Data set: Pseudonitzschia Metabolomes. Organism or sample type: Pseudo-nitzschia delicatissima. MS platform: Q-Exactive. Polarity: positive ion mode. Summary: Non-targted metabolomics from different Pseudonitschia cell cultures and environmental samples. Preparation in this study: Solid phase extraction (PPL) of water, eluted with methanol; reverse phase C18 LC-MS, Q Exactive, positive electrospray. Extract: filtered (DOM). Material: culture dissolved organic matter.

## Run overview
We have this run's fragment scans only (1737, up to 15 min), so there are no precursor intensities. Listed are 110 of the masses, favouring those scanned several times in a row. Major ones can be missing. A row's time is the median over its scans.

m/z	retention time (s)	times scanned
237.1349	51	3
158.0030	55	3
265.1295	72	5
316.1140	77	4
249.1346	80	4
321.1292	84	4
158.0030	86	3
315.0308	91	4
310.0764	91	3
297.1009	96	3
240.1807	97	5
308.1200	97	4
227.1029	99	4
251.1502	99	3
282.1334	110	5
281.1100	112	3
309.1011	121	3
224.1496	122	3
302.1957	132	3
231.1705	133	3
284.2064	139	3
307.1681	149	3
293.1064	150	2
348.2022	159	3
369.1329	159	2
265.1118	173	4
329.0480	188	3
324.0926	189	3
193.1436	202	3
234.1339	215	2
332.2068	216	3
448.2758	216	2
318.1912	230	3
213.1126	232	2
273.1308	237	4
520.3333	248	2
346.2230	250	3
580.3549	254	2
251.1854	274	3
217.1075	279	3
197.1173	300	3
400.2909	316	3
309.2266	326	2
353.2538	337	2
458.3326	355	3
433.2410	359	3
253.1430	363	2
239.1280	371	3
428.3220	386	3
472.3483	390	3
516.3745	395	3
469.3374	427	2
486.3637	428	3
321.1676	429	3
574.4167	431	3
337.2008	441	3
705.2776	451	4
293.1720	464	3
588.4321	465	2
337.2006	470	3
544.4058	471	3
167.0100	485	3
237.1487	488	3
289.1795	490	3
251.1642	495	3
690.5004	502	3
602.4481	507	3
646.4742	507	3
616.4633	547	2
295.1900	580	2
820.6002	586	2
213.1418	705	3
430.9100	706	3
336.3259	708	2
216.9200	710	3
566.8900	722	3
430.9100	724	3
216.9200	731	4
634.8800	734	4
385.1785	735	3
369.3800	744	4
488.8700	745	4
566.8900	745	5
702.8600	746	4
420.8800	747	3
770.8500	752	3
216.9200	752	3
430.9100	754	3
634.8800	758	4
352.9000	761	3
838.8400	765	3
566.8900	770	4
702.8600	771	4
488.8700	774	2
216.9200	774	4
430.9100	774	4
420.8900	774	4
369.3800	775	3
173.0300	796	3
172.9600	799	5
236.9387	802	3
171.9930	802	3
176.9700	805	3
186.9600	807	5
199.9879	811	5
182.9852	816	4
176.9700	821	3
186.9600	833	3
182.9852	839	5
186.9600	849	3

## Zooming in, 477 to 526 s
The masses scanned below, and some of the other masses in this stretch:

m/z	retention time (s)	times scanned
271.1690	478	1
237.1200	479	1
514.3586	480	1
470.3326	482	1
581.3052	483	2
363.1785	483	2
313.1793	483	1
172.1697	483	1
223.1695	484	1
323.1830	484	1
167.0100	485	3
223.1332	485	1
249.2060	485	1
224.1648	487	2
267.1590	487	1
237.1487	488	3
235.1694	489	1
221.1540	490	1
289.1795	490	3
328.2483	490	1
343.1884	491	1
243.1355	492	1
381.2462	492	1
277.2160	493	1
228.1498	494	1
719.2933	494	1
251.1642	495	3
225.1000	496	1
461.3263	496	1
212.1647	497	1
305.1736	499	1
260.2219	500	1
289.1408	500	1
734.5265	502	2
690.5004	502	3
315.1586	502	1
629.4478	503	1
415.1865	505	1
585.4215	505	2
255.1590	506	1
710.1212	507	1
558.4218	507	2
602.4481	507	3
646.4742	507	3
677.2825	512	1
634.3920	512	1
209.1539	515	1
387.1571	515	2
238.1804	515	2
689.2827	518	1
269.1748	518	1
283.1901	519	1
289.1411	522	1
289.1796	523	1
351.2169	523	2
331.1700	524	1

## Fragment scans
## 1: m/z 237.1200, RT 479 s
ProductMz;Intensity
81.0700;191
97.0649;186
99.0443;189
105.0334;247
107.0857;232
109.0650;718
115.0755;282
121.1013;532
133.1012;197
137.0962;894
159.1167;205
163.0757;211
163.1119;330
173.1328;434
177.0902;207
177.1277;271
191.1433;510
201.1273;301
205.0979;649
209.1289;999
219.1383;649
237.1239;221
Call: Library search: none. Formula: undetermined. Low-mass fragments fit 173.1328 C13H17+, 163.1119 C11H15O+, 159.1167 C12H15+, 137.0962 C9H13O+, 115.0755 C6H11O2+, 109.0650 C7H9O+, 107.0857 C8H11+, 99.0443 C5H7O2+, 97.0649 C6H9O+, 81.0700 C6H9+.

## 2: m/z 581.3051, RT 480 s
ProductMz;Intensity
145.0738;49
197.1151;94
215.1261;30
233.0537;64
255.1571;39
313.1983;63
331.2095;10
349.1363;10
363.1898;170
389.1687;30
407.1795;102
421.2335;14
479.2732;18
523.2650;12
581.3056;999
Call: C27H46N2NaO10+; most likely C27H46N2O10 as [M+Na]+. No structure assigned. Confidence 0.79.
Peak formulas, by exact mass:
  145.0738: C7H10N2Na+
  197.1151: C9H18NaO3+
  215.1261: C9H20NaO4+
  233.0537: C9H10N2NaO4+
  255.1571: C12H24NaO4+
  331.2095: C15H32NaO6+
  349.1363: C15H22N2NaO6+
  363.1898: C17H28N2NaO5+
  389.1687: C18H26N2NaO6+
  407.1795: C18H28N2NaO7+
  421.2335: C22H33N2O6+
  479.2732: C23H40N2NaO7+
  581.3056: C27H46N2NaO10+ precursor

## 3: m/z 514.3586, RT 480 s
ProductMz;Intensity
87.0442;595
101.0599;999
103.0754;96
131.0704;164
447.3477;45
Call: C24H52NO10+; most likely C24H48O10 as [M+NH4]+. No structure assigned. Confidence 0.92.
Peak formulas, by exact mass:
  87.0442: C4H7O2+
  101.0599: C5H9O2+
  103.0754: C5H11O2+
  131.0704: C6H11O3+

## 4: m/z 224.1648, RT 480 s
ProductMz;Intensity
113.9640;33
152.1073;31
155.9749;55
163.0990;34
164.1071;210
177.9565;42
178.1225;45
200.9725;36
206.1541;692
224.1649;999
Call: C13H22NO2+; most likely C13H21NO2 as [M+H]+. No structure assigned. Confidence 0.87.
Peak formulas, by exact mass:
  152.1073: C9H14NO+ (C4H8O lost)
  164.1071: C10H14NO+ (C3H8O lost)
  178.1225: C11H16NO+ (C2H6O lost)
  206.1541: C13H20NO+ (H2O lost)
  224.1649: C13H22NO2+ precursor

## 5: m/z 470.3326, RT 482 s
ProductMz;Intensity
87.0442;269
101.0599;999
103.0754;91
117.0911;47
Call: C22H48NO9+; most likely C22H44O9 as [M+NH4]+. No structure assigned. Confidence 0.93.
Peak formulas, by exact mass:
  87.0442: C4H7O2+
  101.0599: C5H9O2+
  103.0754: C5H11O2+
  117.0911: C6H13O2+

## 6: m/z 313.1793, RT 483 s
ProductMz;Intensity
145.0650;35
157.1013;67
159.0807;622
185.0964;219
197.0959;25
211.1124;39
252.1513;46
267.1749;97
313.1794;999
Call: C20H25O3+; most likely C20H24O3 as [M+H]+. No structure assigned. Confidence 0.82. Likely class: Prenol lipids.
Possible structures (probability):
  C=C(C)c1ccc2c(c1)C(=O)CC1C(C)(C(=O)O)CCCC21C as [M+H]+ (in silico) 9%
  15-Hydroxy-7-oxodehydroabietic acid, CC(C)(O)c1ccc2c(c1)C(=O)CC1C(C)(C(=O)O)CCCC21C as [M+H-H2O]+ 8%
  something else 83%
Peak formulas, by exact mass:
  145.0650: C10H9O+
  157.1013: C12H13+
  159.0807: C11H11O+
  185.0964: C13H13O+
  197.0959: C14H13O+
  211.1124: C15H15O+
  267.1749: C19H23O+ (CH2O2 lost)
  313.1794: C20H25O3+ precursor

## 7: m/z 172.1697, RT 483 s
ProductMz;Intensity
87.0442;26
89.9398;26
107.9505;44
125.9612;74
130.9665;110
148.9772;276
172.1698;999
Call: Ion formula probably C10H22NO+.

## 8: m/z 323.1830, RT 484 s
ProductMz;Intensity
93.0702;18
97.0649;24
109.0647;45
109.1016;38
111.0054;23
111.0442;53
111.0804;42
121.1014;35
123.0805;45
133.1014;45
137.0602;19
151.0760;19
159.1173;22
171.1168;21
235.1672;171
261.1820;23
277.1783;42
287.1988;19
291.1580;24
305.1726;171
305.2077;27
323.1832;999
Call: Ion formula probably C16H28NaO5+. Confidence 0.73.
Peak formulas, by exact mass:
  93.0702: C7H9+
  97.0649: C6H9O+
  109.0647: C7H9O+
  109.1016: C8H13+
  111.0054: C3H4NaO3+
  111.0442: C6H7O2+
  111.0804: C7H11O+
  121.1014: C9H13+
  123.0805: C8H11O+
  133.1014: C10H13+
  137.0602: C8H9O2+
  151.0760: C9H11O2+
  159.1173: C12H15+
  171.1168: C13H15+
  235.1672: C13H24NaO2+ (C3H4O3 lost)
  261.1820: C15H26NaO2+ (CH2O3 lost)
  277.1783: C15H26NaO3+ (CH2O2 lost)
  291.1580: C15H24NaO4+ (CH4O lost)
  305.1726: C16H26NaO4+ (H2O lost)
  323.1832: C16H28NaO5+ precursor

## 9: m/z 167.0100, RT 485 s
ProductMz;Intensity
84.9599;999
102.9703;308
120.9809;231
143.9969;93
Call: Likely calcium adduct ion: CaC3H8N2O2Na+. Confidence 0.86.

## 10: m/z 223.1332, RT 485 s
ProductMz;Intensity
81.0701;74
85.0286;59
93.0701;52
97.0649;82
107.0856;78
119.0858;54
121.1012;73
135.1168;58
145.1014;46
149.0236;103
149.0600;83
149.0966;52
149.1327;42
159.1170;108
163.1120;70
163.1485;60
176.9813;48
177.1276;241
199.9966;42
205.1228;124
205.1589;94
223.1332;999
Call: The ion is C13H19O3+. Confidence 1.00.
Peak formulas, by exact mass:
  81.0701: C6H9+
  85.0286: C4H5O2+
  93.0701: C7H9+
  97.0649: C6H9O+
  107.0856: C8H11+
  119.0858: C9H11+
  121.1012: C9H13+
  135.1168: C10H15+ (C3H4O3 lost)
  145.1014: C11H13+ (C2H6O3 lost)
  149.0600: C9H9O2+ (C4H10O lost)
  149.0966: C10H13O+ (C3H6O2 lost)
  149.1327: C11H17+ (C2H2O3 lost)
  159.1170: C12H15+ (CH2O2 + H2O lost)
  163.1120: C11H15O+ (C2H4O2 lost)
  177.1276: C12H17O+ (CH2O2 lost)
  205.1228: C13H17O2+ (H2O lost)
  223.1332: C13H19O3+ precursor

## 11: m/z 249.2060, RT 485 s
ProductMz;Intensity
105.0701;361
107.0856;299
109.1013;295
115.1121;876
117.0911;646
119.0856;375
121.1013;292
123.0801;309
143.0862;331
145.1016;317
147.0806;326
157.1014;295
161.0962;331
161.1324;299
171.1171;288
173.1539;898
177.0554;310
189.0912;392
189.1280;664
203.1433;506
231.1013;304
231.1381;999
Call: C13H29O4+; most likely C13H28O4 as [M+H]+. No structure assigned.

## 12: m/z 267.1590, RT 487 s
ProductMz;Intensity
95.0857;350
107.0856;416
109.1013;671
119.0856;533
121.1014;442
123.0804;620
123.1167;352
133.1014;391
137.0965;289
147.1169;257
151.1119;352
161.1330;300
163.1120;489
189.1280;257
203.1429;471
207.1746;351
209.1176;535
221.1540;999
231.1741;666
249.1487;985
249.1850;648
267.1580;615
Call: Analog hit: artemisinin | CC1CCC2C(C)C(=O)OC3OC4(C)CCC1C32OO4 | [M+H-H2O]+ | delta +2.0157 | +H2. Ion formula C15H23O4+. Treat the relationship as a lead only.
Peak formulas, by exact mass:
  95.0857: C7H11+
  107.0856: C8H11+
  109.1013: C8H13+
  119.0856: C9H11+
  121.1014: C9H13+
  123.0804: C8H11O+
  123.1167: C9H15+
  133.1014: C10H13+
  137.0965: C9H13O+
  147.1169: C11H15+
  151.1119: C10H15O+
  161.1330: C12H17+
  163.1120: C11H15O+
  189.1280: C13H17O+ (C2H6O3 lost)
  203.1429: C14H19O+ (CH2O2 + H2O lost)
  209.1176: C12H17O3+ (C3H6O lost)
  221.1540: C14H21O2+ (CH2O2 lost)
  249.1487: C15H21O3+ (H2O lost)
  267.1580: C15H23O4+ precursor

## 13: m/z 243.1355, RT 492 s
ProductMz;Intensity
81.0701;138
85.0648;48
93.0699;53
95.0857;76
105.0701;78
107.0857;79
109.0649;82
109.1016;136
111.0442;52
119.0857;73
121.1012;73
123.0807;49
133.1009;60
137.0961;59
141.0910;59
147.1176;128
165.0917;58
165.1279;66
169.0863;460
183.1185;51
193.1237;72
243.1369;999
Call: The ion is C14H20NaO2+. This ion alone may not settle the call. Confidence 0.95.
Peak formulas, by exact mass:
  81.0701: C6H9+
  85.0648: C5H9O+
  93.0699: C7H9+
  95.0857: C7H11+
  105.0701: C8H9+
  107.0857: C8H11+
  109.0649: C7H9O+
  109.1016: C8H13+
  111.0442: C6H7O2+
  119.0857: C9H11+
  121.1012: C9H13+
  123.0807: C8H11O+
  133.1009: C10H13+
  137.0961: C9H13O+
  141.0910: C8H13O2+
  147.1176: C11H15+ (C3H5NaO2 lost)
  165.0917: C10H13O2+ (C4H7Na lost)
  165.1279: C11H17O+ (C3H3NaO lost)
  243.1369: C14H20NaO2+ precursor

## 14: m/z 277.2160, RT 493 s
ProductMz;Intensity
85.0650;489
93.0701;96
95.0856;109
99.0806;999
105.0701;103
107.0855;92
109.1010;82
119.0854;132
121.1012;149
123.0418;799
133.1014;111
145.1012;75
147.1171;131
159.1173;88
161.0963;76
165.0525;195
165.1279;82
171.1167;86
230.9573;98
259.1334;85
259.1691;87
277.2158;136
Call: The ion is C18H29O2+. Confidence 0.97.
Peak formulas, by exact mass:
  85.0650: C5H9O+
  93.0701: C7H9+
  95.0856: C7H11+
  99.0806: C6H11O+
  105.0701: C8H9+
  107.0855: C8H11+
  109.1010: C8H13+
  119.0854: C9H11+
  121.1012: C9H13+
  133.1014: C10H13+
  145.1012: C11H13+
  147.1171: C11H15+
  159.1173: C12H15+
  161.0963: C11H13O+
  165.1279: C11H17O+
  277.2158: C18H29O2+ precursor

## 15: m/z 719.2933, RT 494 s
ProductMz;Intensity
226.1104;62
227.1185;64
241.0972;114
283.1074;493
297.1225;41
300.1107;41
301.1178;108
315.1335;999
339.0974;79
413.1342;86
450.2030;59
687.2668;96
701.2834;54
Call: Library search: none. Tentative formulas, best first: C37H43N4O11+ 0.15.

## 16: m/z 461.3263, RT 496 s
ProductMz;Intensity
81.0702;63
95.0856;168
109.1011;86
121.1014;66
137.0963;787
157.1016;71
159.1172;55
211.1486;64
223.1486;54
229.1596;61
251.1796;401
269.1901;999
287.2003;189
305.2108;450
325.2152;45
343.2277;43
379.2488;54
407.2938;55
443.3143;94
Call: The ion is C28H45O5+. Confidence 0.99.
Peak formulas, by exact mass:
  81.0702: C6H9+
  95.0856: C7H11+
  109.1011: C8H13+
  121.1014: C9H13+
  137.0963: C9H13O+
  157.1016: C12H13+
  159.1172: C12H15+
  211.1486: C16H19+
  223.1486: C17H19+
  229.1596: C16H21O+
  251.1796: C19H23+
  269.1901: C19H25O+
  287.2003: C19H27O2+
  305.2108: C19H29O3+
  343.2277: C22H31O3+
  379.2488: C22H35O5+ (C6H10 lost)
  407.2938: C28H39O2+ (3 H2O lost)
  443.3143: C28H43O4+ (H2O lost)

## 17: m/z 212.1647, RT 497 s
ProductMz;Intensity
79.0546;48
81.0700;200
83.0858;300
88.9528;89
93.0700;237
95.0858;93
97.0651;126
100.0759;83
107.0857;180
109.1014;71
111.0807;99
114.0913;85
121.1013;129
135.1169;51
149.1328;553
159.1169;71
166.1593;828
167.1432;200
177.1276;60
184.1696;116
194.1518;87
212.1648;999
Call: The ion is C12H22NO2+. Confidence 1.00.
Peak formulas, by exact mass:
  79.0546: C6H7+
  81.0700: C6H9+
  83.0858: C6H11+
  93.0700: C7H9+
  95.0858: C7H11+
  97.0651: C6H9O+
  100.0759: C5H10NO+
  107.0857: C8H11+
  109.1014: C8H13+
  111.0807: C7H11O+
  114.0913: C6H12NO+ (C6H10O lost)
  121.1013: C9H13+ (C3H9NO2 lost)
  135.1169: C10H15+ (C2H7NO2 lost)
  149.1328: C11H17+ (CH5NO2 lost)
  159.1169: C12H15+ (2 H2O + NH3 lost)
  166.1593: C11H20N+ (CH2O2 lost)
  167.1432: C11H19O+ (CH3NO lost)
  177.1276: C12H17O+ (H2O + NH3 lost)
  184.1696: C11H22NO+ (CO lost)
  212.1648: C12H22NO2+ precursor

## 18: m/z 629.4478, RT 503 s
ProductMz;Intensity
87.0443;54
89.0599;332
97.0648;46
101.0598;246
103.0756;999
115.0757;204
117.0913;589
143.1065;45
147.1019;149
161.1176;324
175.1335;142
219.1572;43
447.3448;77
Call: C31H65O12+; most likely C31H64O12 as [M+H]+. No structure assigned. Confidence 0.91. Likely class: Organooxygen compounds.
Possible structures for C31H64O12 [M+H]+ (probability):
  COCC(O)COC(C)COC(C)COC(C)COC(C)COC(C)COC(C)COC(C)COC(C)COC(C)CO 16%
  COCCOCCOCCOC(C)COC(C)COC(C)COC(C)COC(C)COC(C)COC(C)COCCOC (in silico) 4%
  something else 80%
Peak formulas, by exact mass:
  87.0443: C4H7O2+
  89.0599: C4H9O2+
  97.0648: C6H9O+
  101.0598: C5H9O2+
  103.0756: C5H11O2+
  115.0757: C6H11O2+
  117.0913: C6H13O2+
  143.1065: C8H15O2+
  147.1019: C7H15O3+
  161.1176: C8H17O3+
  175.1335: C9H19O3+

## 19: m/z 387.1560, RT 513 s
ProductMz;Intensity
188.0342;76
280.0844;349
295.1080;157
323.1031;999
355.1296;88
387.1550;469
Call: C20H23N2O6+; most likely C20H22N2O6 as [M+H]+. No structure assigned. Confidence 0.86.
Peak formulas, by exact mass:
  188.0342: C10H6NO3+
  280.0844: C16H12N2O3+•
  295.1080: C17H15N2O3+ (C3H8O3 lost)
  323.1031: C18H15N2O4+
  355.1296: C19H19N2O5+ (CH4O lost)
  387.1550: C20H23N2O6+ precursor

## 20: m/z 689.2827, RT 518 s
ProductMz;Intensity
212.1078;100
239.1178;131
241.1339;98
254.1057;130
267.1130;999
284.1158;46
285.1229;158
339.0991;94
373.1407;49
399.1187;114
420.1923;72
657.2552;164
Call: Ion formula probably C36H41N4O10+. Confidence 0.69.
Peak formulas, by exact mass:
  212.1078: C14H14NO+
  239.1178: C15H15N2O+
  241.1339: C15H17N2O+
  254.1057: C15H14N2O2+•
  267.1130: C16H15N2O2+
  285.1229: C16H17N2O3+
  339.0991: C18H15N2O5+
  373.1407: C19H21N2O6+
  399.1187: C20H19N2O7+
  420.1923: C24H26N3O4+
  657.2552: C35H37N4O9+ (CH4O lost)

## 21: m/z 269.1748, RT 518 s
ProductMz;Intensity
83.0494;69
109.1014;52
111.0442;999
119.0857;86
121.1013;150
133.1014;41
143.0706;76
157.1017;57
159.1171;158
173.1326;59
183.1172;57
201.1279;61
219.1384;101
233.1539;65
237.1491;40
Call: C15H25O4+; most likely C15H24O4 as [M+H]+. No structure assigned. Confidence 0.75.
Peak formulas, by exact mass:
  83.0494: C5H7O+
  109.1014: C8H13+
  111.0442: C6H7O2+
  119.0857: C9H11+
  121.1013: C9H13+
  133.1014: C10H13+
  143.0706: C7H11O3+
  157.1017: C12H13+
  159.1171: C12H15+
  173.1326: C13H17+
  183.1172: C14H15+
  201.1279: C14H17O+
  219.1384: C14H19O2+
  233.1539: C15H21O2+ (2 H2O lost)
  237.1491: C14H21O3+ (CH4O lost)

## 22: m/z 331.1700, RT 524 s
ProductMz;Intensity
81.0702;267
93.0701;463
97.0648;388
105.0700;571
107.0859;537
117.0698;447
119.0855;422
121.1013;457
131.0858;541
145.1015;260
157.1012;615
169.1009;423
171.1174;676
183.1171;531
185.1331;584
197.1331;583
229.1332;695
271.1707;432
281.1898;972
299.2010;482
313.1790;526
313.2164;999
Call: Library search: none. Formula: undetermined. Low-mass fragments fit 171.1174 C13H15+, 169.1009 C13H13+, 157.1012 C12H13+, 145.1015 C11H13+, 131.0858 C10H11+, 121.1013 C9H13+, 119.0855 C9H11+, 117.0698 C9H9+, 107.0859 C8H11+, 105.0700 C8H9+, 97.0648 C6H9O+, 93.0701 C7H9+, 81.0702 C6H9+.

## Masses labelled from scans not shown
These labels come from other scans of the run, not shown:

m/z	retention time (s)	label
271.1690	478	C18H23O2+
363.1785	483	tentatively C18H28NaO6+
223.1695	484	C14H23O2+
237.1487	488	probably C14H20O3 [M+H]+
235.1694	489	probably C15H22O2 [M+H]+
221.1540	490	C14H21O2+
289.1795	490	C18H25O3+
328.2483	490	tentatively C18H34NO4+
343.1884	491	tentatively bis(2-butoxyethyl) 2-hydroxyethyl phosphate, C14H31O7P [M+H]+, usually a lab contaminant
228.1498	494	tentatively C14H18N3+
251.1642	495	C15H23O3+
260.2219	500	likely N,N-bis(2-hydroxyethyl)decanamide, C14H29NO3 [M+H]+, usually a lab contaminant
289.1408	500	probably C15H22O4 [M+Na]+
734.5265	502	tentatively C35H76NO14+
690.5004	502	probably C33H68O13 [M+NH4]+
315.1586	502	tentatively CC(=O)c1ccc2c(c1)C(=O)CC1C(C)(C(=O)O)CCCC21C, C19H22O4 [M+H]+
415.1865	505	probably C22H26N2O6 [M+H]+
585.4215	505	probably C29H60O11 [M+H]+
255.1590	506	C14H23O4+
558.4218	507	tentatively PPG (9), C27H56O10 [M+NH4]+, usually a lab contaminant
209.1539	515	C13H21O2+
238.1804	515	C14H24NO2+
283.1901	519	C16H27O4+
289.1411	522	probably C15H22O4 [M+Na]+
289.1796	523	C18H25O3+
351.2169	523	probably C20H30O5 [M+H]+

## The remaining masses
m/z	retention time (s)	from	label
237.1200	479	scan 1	unassigned
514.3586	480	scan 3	probably C24H48O10 [M+NH4]+
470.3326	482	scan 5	probably C22H44O9 [M+NH4]+
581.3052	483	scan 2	probably C27H46N2O10 [M+Na]+
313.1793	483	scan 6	probably C20H24O3 [M+H]+
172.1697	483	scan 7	tentatively C10H22NO+
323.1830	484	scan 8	tentatively C16H28NaO5+
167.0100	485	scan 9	probably a calcium adduct ion
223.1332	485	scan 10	C13H19O3+
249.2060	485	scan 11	probably C13H28O4 [M+H]+
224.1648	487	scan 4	probably C13H21NO2 [M+H]+
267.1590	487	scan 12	C15H23O4+
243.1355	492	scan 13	probably C14H20NaO2+
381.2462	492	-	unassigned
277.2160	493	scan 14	C18H29O2+
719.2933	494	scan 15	unassigned
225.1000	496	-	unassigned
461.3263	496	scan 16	C28H45O5+
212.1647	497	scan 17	C12H22NO2+
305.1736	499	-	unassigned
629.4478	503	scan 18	probably C31H64O12 [M+H]+
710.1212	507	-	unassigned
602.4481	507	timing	probably [M+NH4]+ of the molecule that gives 585.4215 (C29H60O11)
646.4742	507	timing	probably [M+NH4]+ of the molecule that gives 629.4478 (C31H64O12)
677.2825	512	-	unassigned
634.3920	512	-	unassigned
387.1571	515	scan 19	probably C20H22N2O6 [M+H]+
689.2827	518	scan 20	tentatively C36H41N4O10+
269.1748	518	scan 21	probably C15H24O4 [M+H]+
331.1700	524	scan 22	unassigned

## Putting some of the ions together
- At 503 s, 2 masses probably come from one molecule, C31H64O12: 629.4478 [M+H]+ and 646.4742 [M+NH4]+.
- At 505 s, 2 masses probably come from one molecule, C29H60O11: 585.4215 [M+H]+ and 602.4481 [M+NH4]+.